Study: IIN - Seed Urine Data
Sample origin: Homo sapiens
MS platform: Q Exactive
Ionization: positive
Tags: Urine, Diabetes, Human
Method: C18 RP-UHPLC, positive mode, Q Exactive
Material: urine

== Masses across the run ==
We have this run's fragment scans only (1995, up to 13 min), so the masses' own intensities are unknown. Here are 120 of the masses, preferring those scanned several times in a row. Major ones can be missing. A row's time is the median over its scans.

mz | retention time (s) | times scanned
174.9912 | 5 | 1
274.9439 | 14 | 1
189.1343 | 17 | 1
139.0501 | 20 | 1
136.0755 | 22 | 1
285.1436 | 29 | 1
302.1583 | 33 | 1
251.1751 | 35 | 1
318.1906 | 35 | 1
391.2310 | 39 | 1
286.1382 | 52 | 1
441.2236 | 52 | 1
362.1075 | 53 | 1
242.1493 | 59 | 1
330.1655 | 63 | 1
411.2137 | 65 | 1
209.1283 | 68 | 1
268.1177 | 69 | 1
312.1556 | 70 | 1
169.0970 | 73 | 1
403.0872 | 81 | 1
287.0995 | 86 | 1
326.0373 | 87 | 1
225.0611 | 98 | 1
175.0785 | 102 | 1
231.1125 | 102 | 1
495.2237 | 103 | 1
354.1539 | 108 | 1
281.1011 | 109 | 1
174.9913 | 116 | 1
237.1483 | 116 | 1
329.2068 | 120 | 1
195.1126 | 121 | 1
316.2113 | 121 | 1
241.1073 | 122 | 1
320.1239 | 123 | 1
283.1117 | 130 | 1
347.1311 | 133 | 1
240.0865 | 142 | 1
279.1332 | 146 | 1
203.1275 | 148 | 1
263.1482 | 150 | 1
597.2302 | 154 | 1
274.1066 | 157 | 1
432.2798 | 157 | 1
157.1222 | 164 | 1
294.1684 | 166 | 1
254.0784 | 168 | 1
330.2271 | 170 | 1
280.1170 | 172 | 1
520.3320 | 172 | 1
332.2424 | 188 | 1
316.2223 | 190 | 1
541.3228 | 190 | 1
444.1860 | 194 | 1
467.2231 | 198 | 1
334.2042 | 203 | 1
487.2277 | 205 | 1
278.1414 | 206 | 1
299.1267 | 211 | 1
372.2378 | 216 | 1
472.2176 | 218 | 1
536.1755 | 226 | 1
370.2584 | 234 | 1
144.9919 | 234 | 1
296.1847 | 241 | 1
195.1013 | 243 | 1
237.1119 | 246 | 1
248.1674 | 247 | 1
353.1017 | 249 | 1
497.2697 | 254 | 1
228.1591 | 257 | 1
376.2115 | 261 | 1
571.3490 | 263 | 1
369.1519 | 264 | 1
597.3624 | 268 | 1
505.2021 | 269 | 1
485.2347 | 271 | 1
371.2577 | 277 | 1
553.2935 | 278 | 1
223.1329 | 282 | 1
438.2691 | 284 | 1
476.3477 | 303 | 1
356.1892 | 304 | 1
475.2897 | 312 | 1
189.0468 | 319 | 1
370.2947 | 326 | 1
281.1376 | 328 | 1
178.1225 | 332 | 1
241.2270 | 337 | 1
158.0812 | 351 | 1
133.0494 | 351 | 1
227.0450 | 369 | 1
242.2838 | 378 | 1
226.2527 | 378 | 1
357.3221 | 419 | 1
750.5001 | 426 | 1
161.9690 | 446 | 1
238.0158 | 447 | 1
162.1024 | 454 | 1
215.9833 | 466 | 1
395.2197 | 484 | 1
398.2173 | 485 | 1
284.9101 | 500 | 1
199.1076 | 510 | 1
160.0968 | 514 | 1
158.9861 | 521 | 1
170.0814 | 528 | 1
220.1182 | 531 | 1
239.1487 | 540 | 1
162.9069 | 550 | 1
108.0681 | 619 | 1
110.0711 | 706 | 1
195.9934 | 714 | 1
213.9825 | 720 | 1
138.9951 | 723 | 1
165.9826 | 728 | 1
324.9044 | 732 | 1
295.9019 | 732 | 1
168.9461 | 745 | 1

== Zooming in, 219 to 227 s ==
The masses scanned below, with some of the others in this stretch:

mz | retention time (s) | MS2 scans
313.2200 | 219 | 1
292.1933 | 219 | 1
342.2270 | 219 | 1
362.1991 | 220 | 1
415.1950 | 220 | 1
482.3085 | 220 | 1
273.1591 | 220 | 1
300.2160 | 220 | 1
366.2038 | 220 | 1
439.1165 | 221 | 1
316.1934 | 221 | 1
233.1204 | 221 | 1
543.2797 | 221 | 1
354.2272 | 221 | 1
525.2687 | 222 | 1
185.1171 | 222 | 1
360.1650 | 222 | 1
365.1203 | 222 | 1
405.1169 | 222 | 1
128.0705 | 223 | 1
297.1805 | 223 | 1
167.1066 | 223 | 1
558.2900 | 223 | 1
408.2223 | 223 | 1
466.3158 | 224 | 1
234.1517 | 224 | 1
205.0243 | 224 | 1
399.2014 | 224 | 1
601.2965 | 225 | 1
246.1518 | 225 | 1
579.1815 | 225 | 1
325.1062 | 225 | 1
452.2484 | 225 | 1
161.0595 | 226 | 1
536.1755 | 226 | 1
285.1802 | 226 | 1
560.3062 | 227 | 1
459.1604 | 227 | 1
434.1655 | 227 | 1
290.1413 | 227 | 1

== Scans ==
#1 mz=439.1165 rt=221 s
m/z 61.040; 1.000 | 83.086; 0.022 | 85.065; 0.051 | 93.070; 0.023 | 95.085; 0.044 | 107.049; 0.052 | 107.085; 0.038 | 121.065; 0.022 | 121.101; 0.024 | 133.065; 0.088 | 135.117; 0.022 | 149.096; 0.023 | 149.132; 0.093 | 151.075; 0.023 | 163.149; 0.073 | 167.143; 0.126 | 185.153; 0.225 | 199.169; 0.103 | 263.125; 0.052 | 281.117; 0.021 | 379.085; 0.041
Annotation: Formula candidates: C19H23N2O8S+ 0.65. Top candidate: [M+H]+ of C19H22N2O8S. Assuming C19H23N2O8S+: fragments: 379.085 C18H19O7S+, 167.143 C11H19O+, 163.149 C12H19+, 149.132 C11H17+, 133.065 C9H9O+, 107.049 C7H7O+, 95.085 C7H11+, 85.065 C5H9O+.

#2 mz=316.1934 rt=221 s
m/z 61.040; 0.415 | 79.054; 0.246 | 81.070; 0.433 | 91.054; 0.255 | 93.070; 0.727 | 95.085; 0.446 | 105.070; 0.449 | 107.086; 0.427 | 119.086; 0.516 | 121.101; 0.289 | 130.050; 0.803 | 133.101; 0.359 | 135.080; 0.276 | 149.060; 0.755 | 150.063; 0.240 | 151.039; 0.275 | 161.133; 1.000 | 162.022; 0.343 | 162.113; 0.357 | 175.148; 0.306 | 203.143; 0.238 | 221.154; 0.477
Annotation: The ion is C16H30NO3S+. Estimated probability 0.99.
Peaks: 79.054: C6H7+; 81.070: C6H9+; 91.054: C7H7+; 93.070: C7H9+; 95.085: C7H11+; 105.070: C8H9+; 107.086: C8H11+; 119.086: C9H11+; 121.101: C9H13+; 130.050: C5H8NO3+; 133.101: C10H13+; 135.080: C9H11O+; 149.060: C9H9O2+; 151.039: C8H7O3+; 161.133: C12H17+; 162.022: C5H8NO3S+; 162.113: C7H16NO3+; 175.148: C13H19+; 203.143: C14H19O+; 221.154: C14H21O2+

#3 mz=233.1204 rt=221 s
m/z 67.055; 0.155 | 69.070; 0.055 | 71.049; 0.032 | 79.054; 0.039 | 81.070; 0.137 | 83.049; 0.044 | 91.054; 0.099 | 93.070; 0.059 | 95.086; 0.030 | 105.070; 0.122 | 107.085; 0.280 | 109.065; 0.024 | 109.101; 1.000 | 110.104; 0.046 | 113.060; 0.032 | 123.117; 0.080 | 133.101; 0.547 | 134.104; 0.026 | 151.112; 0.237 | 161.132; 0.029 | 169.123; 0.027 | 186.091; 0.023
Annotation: Formula candidates: C11H21O3S+ 0.77. Assuming C11H21O3S+: fragments: 151.112 C10H15O+, 133.101 C10H13+, 123.117 C9H15+, 109.101 C8H13+, 107.085 C8H11+, 105.070 C8H9+, 93.070 C7H9+, 91.054 C7H7+, 83.049 C5H7O+, 81.070 C6H9+, 69.070 C5H9+, 67.055 C5H7+.

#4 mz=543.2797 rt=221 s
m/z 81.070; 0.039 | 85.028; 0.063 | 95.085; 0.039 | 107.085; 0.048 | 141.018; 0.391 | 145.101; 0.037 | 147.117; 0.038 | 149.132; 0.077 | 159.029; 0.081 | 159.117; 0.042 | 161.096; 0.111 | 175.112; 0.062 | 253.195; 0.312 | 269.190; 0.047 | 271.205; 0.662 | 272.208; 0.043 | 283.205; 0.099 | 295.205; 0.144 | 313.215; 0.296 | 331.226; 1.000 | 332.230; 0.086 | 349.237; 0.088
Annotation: Ion C27H43O11+, likely [M+H]+ of C27H42O11; structure open. Estimated probability 0.94.
Peaks: 85.028: C4H5O2+; 107.085: C8H11+; 141.018: C6H5O4+; 149.132: C11H17+; 159.029: C6H7O5+; 159.117: C12H15+; 161.096: C11H13O+; 175.112: C12H15O+; 253.195: C19H25+; 269.190: C19H25O+; 271.205: C19H27O+; 283.205: C20H27O+; 295.205: C21H27O+; 313.215: C21H29O2+; 331.226: C21H31O3+; 349.237: C21H33O4+
Ranked candidates for C27H42O11 [M+H]+: CC12CCC(OC3OC(C(=O)O)C(O)C(O)C3O)CC1CCC1C2C(=O)CC2(C)C1CCC2(O)C(O)CO (16%); Cortolone-3-glucuronide, CC12CC(OC3OC(C(=O)O)C(O)C(O)C3O)CCC1CCC1C2C(=O)CC2(C)C1CCC2(O)C(O)CO (7%); CC12CCC(O)CC1CCC1C2C(O)CC2(C)C1CCC2(O)C(=O)COC1OC(C(=O)O)C(O)C(O)C1O (4%); something else (73%)

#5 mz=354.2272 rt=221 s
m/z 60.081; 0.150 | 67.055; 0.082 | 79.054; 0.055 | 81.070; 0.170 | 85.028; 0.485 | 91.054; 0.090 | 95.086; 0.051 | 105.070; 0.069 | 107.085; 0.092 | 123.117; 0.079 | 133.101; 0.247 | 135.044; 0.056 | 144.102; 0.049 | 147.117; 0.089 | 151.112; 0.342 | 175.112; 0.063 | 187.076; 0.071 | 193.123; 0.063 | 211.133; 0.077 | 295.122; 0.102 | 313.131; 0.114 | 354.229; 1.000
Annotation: Level 3: CAR 12:3;O | C19H31NO5 | [M+H]+.
Peaks: 60.081: C3H10N+; 67.055: C5H7+; 79.054: C6H7+; 81.070: C6H9+; 85.028: C4H5O2+; 91.054: C7H7+; 95.086: C7H11+; 105.070: C8H9+; 107.085: C8H11+; 123.117: C9H15+; 133.101: C10H13+; 135.044: C8H7O2+; 144.102: C7H14NO2+; 147.117: C11H15+; 151.112: C10H15O+; 175.112: C12H15O+; 187.076: C12H11O2+; 193.123: C12H17O2+; 211.133: C12H19O3+; 354.229: C19H32NO5+ precursor

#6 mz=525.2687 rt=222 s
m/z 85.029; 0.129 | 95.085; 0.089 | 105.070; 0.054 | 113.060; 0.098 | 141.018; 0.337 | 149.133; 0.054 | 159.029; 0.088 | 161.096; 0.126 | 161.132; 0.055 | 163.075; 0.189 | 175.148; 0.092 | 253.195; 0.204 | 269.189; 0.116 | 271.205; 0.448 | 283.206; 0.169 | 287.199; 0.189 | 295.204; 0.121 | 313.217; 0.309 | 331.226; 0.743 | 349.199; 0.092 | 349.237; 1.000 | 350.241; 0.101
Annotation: Tentatively CC12CC(=O)C3C(CCC4CC(O)CCC43C)C1CCC2C(=O)COC1OC(C(=O)O)C(O)C(O)C1O or a related isomer (C27H40O10, [M+H]+). Estimated probability 0.51. Class: Steroids and steroid derivatives.
Peaks: 85.029: C4H5O2+; 95.085: C7H11+; 105.070: C8H9+; 113.060: C6H9O2+; 141.018: C6H5O4+; 149.133: C11H17+; 159.029: C6H7O5+; 161.096: C11H13O+; 161.132: C12H17+; 163.075: C10H11O2+; 175.148: C13H19+; 253.195: C19H25+; 269.189: C19H25O+; 271.205: C19H27O+; 283.206: C20H27O+; 295.204: C21H27O+; 313.217: C21H29O2+; 331.226: C21H31O3+; 349.237: C21H33O4+
Ranked candidates for C27H40O10 [M+H]+: CC12CC(=O)C3C(CCC4CC(O)CCC43C)C1CCC2C(=O)COC1OC(C(=O)O)C(O)C(O)C1O (28%); something else (72%)

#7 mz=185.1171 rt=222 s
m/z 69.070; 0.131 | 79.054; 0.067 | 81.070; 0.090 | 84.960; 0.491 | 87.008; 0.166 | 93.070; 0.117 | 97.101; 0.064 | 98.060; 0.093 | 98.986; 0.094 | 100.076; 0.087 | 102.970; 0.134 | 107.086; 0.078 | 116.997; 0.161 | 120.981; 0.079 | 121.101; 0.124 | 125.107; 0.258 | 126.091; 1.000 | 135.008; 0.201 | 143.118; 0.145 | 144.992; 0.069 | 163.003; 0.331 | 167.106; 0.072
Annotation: Best ion formula, uncertain: C10H17O3+. Some main peaks are unassigned, so the spectrum may be mixed.

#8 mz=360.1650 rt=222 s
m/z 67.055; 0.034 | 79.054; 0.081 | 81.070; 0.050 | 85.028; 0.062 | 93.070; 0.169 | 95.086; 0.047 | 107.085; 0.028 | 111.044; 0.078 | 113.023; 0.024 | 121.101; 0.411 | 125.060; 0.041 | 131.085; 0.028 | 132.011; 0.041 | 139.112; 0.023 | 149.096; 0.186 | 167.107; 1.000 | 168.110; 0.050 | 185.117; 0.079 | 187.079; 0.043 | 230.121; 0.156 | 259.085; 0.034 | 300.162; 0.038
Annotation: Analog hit: [(2S,3R,4S,5S,6R)-3,4,5-trihydroxy-6-(hydroxymethyl)oxan-2-yl] (2E,6E)-8-hydroxy-2,6-dimethylocta-2,6-dienoate | CC(=CCO)CCC=C(C)C(=O)OC1OC(CO)C(O)C(O)C1O | [M+NH4]+ | delta -4.0313 | -H4. Likely C16H22O8, observed as [M+NH4]+. The scaffold is a hypothesis.
Peaks: 67.055: C5H7+; 79.054: C6H7+; 81.070: C6H9+; 85.028: C4H5O2+; 93.070: C7H9+; 95.086: C7H11+; 107.085: C8H11+; 121.101: C9H13+; 125.060: C7H9O2+; 131.085: C10H11+; 139.112: C9H15O+; 149.096: C10H13O+; 167.107: C10H15O2+; 185.117: C10H17O3+

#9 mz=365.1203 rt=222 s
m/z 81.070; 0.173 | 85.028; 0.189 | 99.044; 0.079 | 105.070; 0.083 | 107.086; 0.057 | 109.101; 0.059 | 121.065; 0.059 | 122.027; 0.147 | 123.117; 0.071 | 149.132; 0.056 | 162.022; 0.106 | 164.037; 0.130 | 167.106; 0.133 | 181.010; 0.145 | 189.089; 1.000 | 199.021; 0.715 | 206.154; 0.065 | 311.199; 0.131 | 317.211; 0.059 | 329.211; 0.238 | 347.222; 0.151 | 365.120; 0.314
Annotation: Appears at about the same time as scan 8, and together they fit one molecule, C16H22O8, as [M+NH4]+ there and [M+Na]+ here. The ion is then C16H22NaO8+.
Peaks: 81.070: C6H9+; 85.028: C4H5O2+; 99.044: C5H7O2+; 105.070: C8H9+; 107.086: C8H11+; 109.101: C8H13+; 121.065: C8H9O+; 123.117: C9H15+; 149.132: C11H17+; 167.106: C10H15O2+; 181.010: C6H6NaO5+; 189.089: C10H14NaO2+; 199.021: C6H8NaO6+; 365.120: C16H22NaO8+ precursor

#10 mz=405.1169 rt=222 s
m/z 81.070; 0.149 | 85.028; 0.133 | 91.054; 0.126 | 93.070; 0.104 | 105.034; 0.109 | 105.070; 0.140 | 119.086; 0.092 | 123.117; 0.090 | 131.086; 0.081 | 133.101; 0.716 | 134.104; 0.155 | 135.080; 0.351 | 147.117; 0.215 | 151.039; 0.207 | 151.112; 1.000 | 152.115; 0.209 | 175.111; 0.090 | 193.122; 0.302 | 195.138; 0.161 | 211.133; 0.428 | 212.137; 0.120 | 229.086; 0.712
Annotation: Ion C20H21O9+, likely [M+H]+ of C20H20O9; structure open. Estimated probability 0.94.
Peaks: 81.070: C6H9+; 85.028: C4H5O2+; 91.054: C7H7+; 93.070: C7H9+; 105.034: C7H5O+; 105.070: C8H9+; 119.086: C9H11+; 123.117: C9H15+; 131.086: C10H11+; 133.101: C10H13+; 135.080: C9H11O+; 147.117: C11H15+; 151.039: C8H7O3+; 151.112: C10H15O+; 175.111: C12H15O+; 193.122: C12H17O2+; 229.086: C14H13O3+
Ranked candidates for C20H20O9 [M+H]+: COc1ccc(C(=O)c2ccccc2)c(OC2OC(C(=O)O)C(O)C(O)C2O)c1 (in silico) (18%); something else (82%)

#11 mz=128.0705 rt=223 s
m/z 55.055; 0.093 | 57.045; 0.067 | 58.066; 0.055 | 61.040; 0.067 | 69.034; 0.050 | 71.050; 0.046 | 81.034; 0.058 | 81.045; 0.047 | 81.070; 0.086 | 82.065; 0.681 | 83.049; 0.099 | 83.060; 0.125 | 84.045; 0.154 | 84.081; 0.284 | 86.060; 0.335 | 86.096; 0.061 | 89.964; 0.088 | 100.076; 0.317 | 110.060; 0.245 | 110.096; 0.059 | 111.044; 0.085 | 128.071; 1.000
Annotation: The ion is C6H10NO2+. Estimated probability 1.00.
Peaks: 55.055: C4H7+; 58.066: C3H8N+; 69.034: C4H5O+; 71.050: C4H7O+; 81.034: C5H5O+; 82.065: C5H8N+; 83.049: C5H7O+; 84.045: C4H6NO+; 84.081: C5H10N+; 86.060: C4H8NO+; 100.076: C5H10NO+; 110.060: C6H8NO+; 111.044: C6H7O2+; 128.071: C6H10NO2+ precursor

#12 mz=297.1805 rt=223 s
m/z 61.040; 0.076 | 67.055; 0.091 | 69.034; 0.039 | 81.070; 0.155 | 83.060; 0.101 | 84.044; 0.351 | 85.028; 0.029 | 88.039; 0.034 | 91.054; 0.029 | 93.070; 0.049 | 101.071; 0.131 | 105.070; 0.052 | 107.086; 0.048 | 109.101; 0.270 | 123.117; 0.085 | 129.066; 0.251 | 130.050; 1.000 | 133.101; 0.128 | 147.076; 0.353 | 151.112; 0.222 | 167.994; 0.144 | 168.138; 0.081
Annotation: Ion C15H25N2O4+, likely [M+H]+ of C15H24N2O4; structure open. Estimated probability 0.73. Class: Carboxylic acids and derivatives.
Peaks: 67.055: C5H7+; 81.070: C6H9+; 83.060: C4H7N2+; 84.044: C4H6NO+; 93.070: C7H9+; 101.071: C4H9N2O+; 105.070: C8H9+; 107.086: C8H11+; 109.101: C8H13+; 123.117: C9H15+; 129.066: C5H9N2O2+; 130.050: C5H8NO3+; 133.101: C10H13+; 147.076: C5H11N2O3+; 151.112: C10H15O+; 168.138: C10H18NO+

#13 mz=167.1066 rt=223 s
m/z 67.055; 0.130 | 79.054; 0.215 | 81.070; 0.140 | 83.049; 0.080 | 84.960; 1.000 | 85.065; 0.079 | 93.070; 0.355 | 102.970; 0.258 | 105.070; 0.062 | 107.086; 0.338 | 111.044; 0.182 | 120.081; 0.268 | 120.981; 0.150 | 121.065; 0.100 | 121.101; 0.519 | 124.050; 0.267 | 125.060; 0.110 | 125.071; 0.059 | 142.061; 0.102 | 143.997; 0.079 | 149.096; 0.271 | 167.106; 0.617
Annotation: Losses from the precursor: H2O to 149.096, CH2O2 to 121.101, C4H8 to 111.044, C2H4O2 to 107.086. Small ions: 149.096 C10H13O+, 125.071 C6H9N2O+, 125.060 C7H9O2+, 124.050 C5H6N3O+, 121.101 C9H13+, 121.065 C8H9O+, 120.081 C8H10N+, 111.044 C6H7O2+, 107.086 C8H11+, 105.070 C8H9+, 93.070 C7H9+, 85.065 C5H9O+, 83.049 C5H7O+, 81.070 C6H9+, 79.054 C6H7+, 67.055 C5H7+. Possible markers: 120.081 (phenylalanine immonium).

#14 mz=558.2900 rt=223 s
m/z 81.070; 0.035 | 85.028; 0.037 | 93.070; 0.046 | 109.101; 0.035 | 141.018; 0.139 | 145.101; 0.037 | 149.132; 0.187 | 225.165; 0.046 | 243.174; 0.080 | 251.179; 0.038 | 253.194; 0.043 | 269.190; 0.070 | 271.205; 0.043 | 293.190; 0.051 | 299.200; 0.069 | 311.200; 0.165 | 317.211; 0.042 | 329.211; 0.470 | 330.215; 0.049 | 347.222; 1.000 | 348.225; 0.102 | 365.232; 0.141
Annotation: Ion C27H44NO11+, likely [M+NH4]+ of C27H40O11; structure open. Estimated probability 0.95.
Peaks: 93.070: C7H9+; 141.018: C6H5O4+; 149.132: C11H17+; 225.165: C17H21+; 243.174: C17H23O+; 253.194: C19H25+; 269.190: C19H25O+; 271.205: C19H27O+; 293.190: C21H25O+; 299.200: C20H27O2+; 317.211: C20H29O3+; 329.211: C21H29O3+; 347.222: C21H31O4+; 365.232: C21H33O5+
Ranked candidates for C27H40O11 [M+NH4]+: CC12CCC(OC3OC(C(=O)O)C(O)C(O)C3O)CC1CCC1C2C(=O)CC2(C)C1CCC2(O)C(=O)CO (30%); CC12CCC(O)CC1CCC1C2C(=O)CC2(C)C1CCC2(O)C(=O)COC1OC(C(=O)O)C(O)C(O)C1O (19%); something else (51%)

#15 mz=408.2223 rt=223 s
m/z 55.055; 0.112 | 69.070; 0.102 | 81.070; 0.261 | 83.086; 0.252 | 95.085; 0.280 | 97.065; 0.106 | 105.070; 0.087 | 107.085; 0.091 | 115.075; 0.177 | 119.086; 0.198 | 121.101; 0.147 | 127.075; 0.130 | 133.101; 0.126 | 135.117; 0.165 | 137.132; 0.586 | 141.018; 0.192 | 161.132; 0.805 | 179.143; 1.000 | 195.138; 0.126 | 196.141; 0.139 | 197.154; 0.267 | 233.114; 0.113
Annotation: Ion C18H34NO9+, likely [M+NH4]+ of C18H30O9; structure open. Estimated probability 0.95.
Peaks: 55.055: C4H7+; 69.070: C5H9+; 81.070: C6H9+; 83.086: C6H11+; 95.085: C7H11+; 97.065: C6H9O+; 105.070: C8H9+; 107.085: C8H11+; 115.075: C6H11O2+; 119.086: C9H11+; 121.101: C9H13+; 127.075: C7H11O2+; 133.101: C10H13+; 135.117: C10H15+; 137.132: C10H17+; 141.018: C6H5O4+; 161.132: C12H17+; 179.143: C12H19O+; 195.138: C12H19O2+; 197.154: C12H21O2+

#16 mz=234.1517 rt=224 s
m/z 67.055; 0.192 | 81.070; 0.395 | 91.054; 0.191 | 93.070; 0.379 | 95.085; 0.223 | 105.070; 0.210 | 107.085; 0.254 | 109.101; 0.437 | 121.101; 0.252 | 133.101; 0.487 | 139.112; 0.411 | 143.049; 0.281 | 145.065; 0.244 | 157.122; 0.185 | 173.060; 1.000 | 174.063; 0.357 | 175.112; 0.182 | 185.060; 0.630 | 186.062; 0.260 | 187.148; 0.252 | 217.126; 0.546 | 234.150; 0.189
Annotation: Ion C11H24NO2S+, likely [M+NH4]+ of C11H20O2S; structure open. A better scan would help confirm this. Estimated probability 0.70.
Peaks: 67.055: C5H7+; 81.070: C6H9+; 91.054: C7H7+; 93.070: C7H9+; 95.085: C7H11+; 105.070: C8H9+; 107.085: C8H11+; 109.101: C8H13+; 121.101: C9H13+; 133.101: C10H13+; 139.112: C9H15O+; 157.122: C9H17O2+; 217.126: C11H21O2S+; 234.150: C11H24NO2S+ precursor

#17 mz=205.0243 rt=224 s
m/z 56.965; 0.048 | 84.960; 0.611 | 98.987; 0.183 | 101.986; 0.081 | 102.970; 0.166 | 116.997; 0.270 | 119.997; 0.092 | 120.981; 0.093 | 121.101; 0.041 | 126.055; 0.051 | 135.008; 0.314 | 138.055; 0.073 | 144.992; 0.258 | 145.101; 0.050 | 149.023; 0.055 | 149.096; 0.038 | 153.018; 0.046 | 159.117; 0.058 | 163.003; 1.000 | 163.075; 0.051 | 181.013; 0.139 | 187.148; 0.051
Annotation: Reads as calcium adduct ion (CaC3H9N4O4+). Estimated probability 0.82.

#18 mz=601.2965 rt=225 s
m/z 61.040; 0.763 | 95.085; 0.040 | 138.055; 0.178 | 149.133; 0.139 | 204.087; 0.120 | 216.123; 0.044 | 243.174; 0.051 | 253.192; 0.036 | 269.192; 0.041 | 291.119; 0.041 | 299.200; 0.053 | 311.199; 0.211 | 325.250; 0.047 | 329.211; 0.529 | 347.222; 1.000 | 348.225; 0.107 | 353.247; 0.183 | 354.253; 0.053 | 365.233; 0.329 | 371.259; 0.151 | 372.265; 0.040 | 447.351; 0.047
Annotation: Small ions: 149.133 C11H17+. Formula candidates: C28H45N2O12+ 0.42.

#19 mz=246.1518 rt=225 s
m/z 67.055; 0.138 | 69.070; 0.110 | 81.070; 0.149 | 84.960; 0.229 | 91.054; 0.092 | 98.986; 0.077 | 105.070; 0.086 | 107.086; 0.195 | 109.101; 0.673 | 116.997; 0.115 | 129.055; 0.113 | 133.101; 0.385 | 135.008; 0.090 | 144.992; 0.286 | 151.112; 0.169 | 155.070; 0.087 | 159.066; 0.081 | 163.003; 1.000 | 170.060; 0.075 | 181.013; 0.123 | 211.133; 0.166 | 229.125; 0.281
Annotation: Ion C12H24NO2S+, likely [M+NH4]+ of C12H20O2S; structure open. Estimated probability 0.76.
Peaks: 67.055: C5H7+; 69.070: C5H9+; 81.070: C6H9+; 91.054: C7H7+; 105.070: C8H9+; 107.086: C8H11+; 109.101: C8H13+; 133.101: C10H13+; 151.112: C10H15O+; 229.125: C12H21O2S+

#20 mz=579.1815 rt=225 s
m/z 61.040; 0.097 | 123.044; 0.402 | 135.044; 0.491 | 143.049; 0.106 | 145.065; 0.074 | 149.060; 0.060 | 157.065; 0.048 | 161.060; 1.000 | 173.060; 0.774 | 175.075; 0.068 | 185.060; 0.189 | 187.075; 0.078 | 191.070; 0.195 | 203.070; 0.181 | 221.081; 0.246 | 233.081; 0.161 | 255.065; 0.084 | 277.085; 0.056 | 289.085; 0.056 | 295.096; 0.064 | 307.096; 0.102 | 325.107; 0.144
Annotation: Formula candidates: C26H31N2O13+ 0.56. Assuming C26H31N2O13+: peaks explained: 325.107 C19H17O5+, 307.096 C19H15O4+, 295.096 C18H15O4+, 289.085 C19H13O3+, 277.085 C18H13O3+, 255.065 C15H11O4+, 233.081 C13H13O4+, 221.081 C12H13O4+, 203.070 C12H11O3+, 191.070 C11H11O3+, 187.075 C12H11O2+, 185.060 C12H9O2+, 175.075 C11H11O2+, 173.060 C11H9O2+, 161.060 C10H9O2+, 157.065 C11H9O+, 149.060 C9H9O2+, 145.065 C10H9O+, 143.049 C10H7O+, 135.044 C8H7O2+, 123.044 C7H7O2+.

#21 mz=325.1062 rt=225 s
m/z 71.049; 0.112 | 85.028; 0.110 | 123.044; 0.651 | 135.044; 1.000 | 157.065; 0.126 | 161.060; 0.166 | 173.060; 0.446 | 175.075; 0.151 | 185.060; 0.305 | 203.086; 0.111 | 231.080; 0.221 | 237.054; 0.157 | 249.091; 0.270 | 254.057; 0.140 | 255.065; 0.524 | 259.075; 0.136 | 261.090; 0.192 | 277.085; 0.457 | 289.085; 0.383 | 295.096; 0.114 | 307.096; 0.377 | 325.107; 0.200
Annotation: Level 3: related to the [M+H-H2O]+ ion of Sesamin, c1cc2c(cc1C1OCC3C(c4ccc5c(c4)OCO5)OCC13)OCO2, with -C (-12.0000 Da). That gives C19H17O5+. The link is tentative.
Peaks: 71.049: C4H7O+; 123.044: C7H7O2+; 135.044: C8H7O2+; 157.065: C11H9O+; 161.060: C10H9O2+; 173.060: C11H9O2+; 175.075: C11H11O2+; 185.060: C12H9O2+; 203.086: C16H11+; 231.080: C17H11O+; 237.054: C15H9O3+; 249.091: C17H13O2+; 254.057: C15H10O4+•; 255.065: C15H11O4+; 259.075: C18H11O2+; 261.090: C18H13O2+; 277.085: C18H13O3+; 289.085: C19H13O3+; 295.096: C18H15O4+; 307.096: C19H15O4+; 325.107: C19H17O5+ precursor

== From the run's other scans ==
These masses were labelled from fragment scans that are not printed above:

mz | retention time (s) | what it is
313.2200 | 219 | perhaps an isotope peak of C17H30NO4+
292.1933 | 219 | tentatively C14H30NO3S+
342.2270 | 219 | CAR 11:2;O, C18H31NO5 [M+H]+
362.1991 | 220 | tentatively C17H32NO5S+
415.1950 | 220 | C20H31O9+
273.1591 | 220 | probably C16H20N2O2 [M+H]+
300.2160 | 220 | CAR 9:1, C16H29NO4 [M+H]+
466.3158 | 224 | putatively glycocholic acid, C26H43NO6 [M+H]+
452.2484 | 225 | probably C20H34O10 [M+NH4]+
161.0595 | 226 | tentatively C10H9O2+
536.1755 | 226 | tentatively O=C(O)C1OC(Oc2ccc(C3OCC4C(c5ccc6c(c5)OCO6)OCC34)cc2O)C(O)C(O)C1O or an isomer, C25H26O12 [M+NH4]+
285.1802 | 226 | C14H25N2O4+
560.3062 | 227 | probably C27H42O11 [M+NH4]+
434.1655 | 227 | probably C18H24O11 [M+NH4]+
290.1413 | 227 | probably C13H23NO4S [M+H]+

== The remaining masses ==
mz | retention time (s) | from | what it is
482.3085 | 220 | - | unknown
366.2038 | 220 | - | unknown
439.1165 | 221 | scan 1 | unknown
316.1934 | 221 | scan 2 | C16H30NO3S+
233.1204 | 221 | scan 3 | unknown
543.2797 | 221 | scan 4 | probably C27H42O11 [M+H]+
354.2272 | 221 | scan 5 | CAR 12:3;O, C19H31NO5 [M+H]+
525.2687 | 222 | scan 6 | tentatively CC12CC(=O)C3C(CCC4CC(O)CCC43C)C1CCC2C(=O)COC1OC(C(=O)O)C(O)C(O)C1O or an isomer, C27H40O10 [M+H]+
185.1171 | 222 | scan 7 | tentatively C10H17O3+ (the spectrum may be mixed)
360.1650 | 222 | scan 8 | probably C16H22O8 [M+NH4]+
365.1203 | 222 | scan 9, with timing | probably [M+Na]+ of the molecule that gives 360.1650 (C16H22O8)
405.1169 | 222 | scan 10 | probably C20H20O9 [M+H]+
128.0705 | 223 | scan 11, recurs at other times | C6H10NO2+ (perhaps background, or a peak's tail)
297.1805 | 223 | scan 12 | probably C15H24N2O4 [M+H]+
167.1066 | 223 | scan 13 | unknown
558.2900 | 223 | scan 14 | probably C27H40O11 [M+NH4]+
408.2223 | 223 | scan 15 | probably C18H30O9 [M+NH4]+
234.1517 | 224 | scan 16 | probably C11H20O2S [M+NH4]+
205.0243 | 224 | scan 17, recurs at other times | probably a calcium adduct ion (perhaps background, or a peak's tail)
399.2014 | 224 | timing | probably [M+H-2H2O]+ of the molecule that gives 452.2484 (C20H34O10)
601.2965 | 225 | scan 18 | unknown
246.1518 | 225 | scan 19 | probably C12H20O2S [M+NH4]+
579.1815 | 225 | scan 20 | unknown
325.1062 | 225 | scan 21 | C19H17O5+
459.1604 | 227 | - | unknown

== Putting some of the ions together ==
- At 222 s, 2 masses probably come from one molecule, C16H22O8: 360.1650 [M+NH4]+ and 365.1203 [M+Na]+.
- At 225 s, 2 masses probably come from one molecule, C20H34O10: 452.2484 [M+NH4]+ and 399.2014 [M+H-2H2O]+.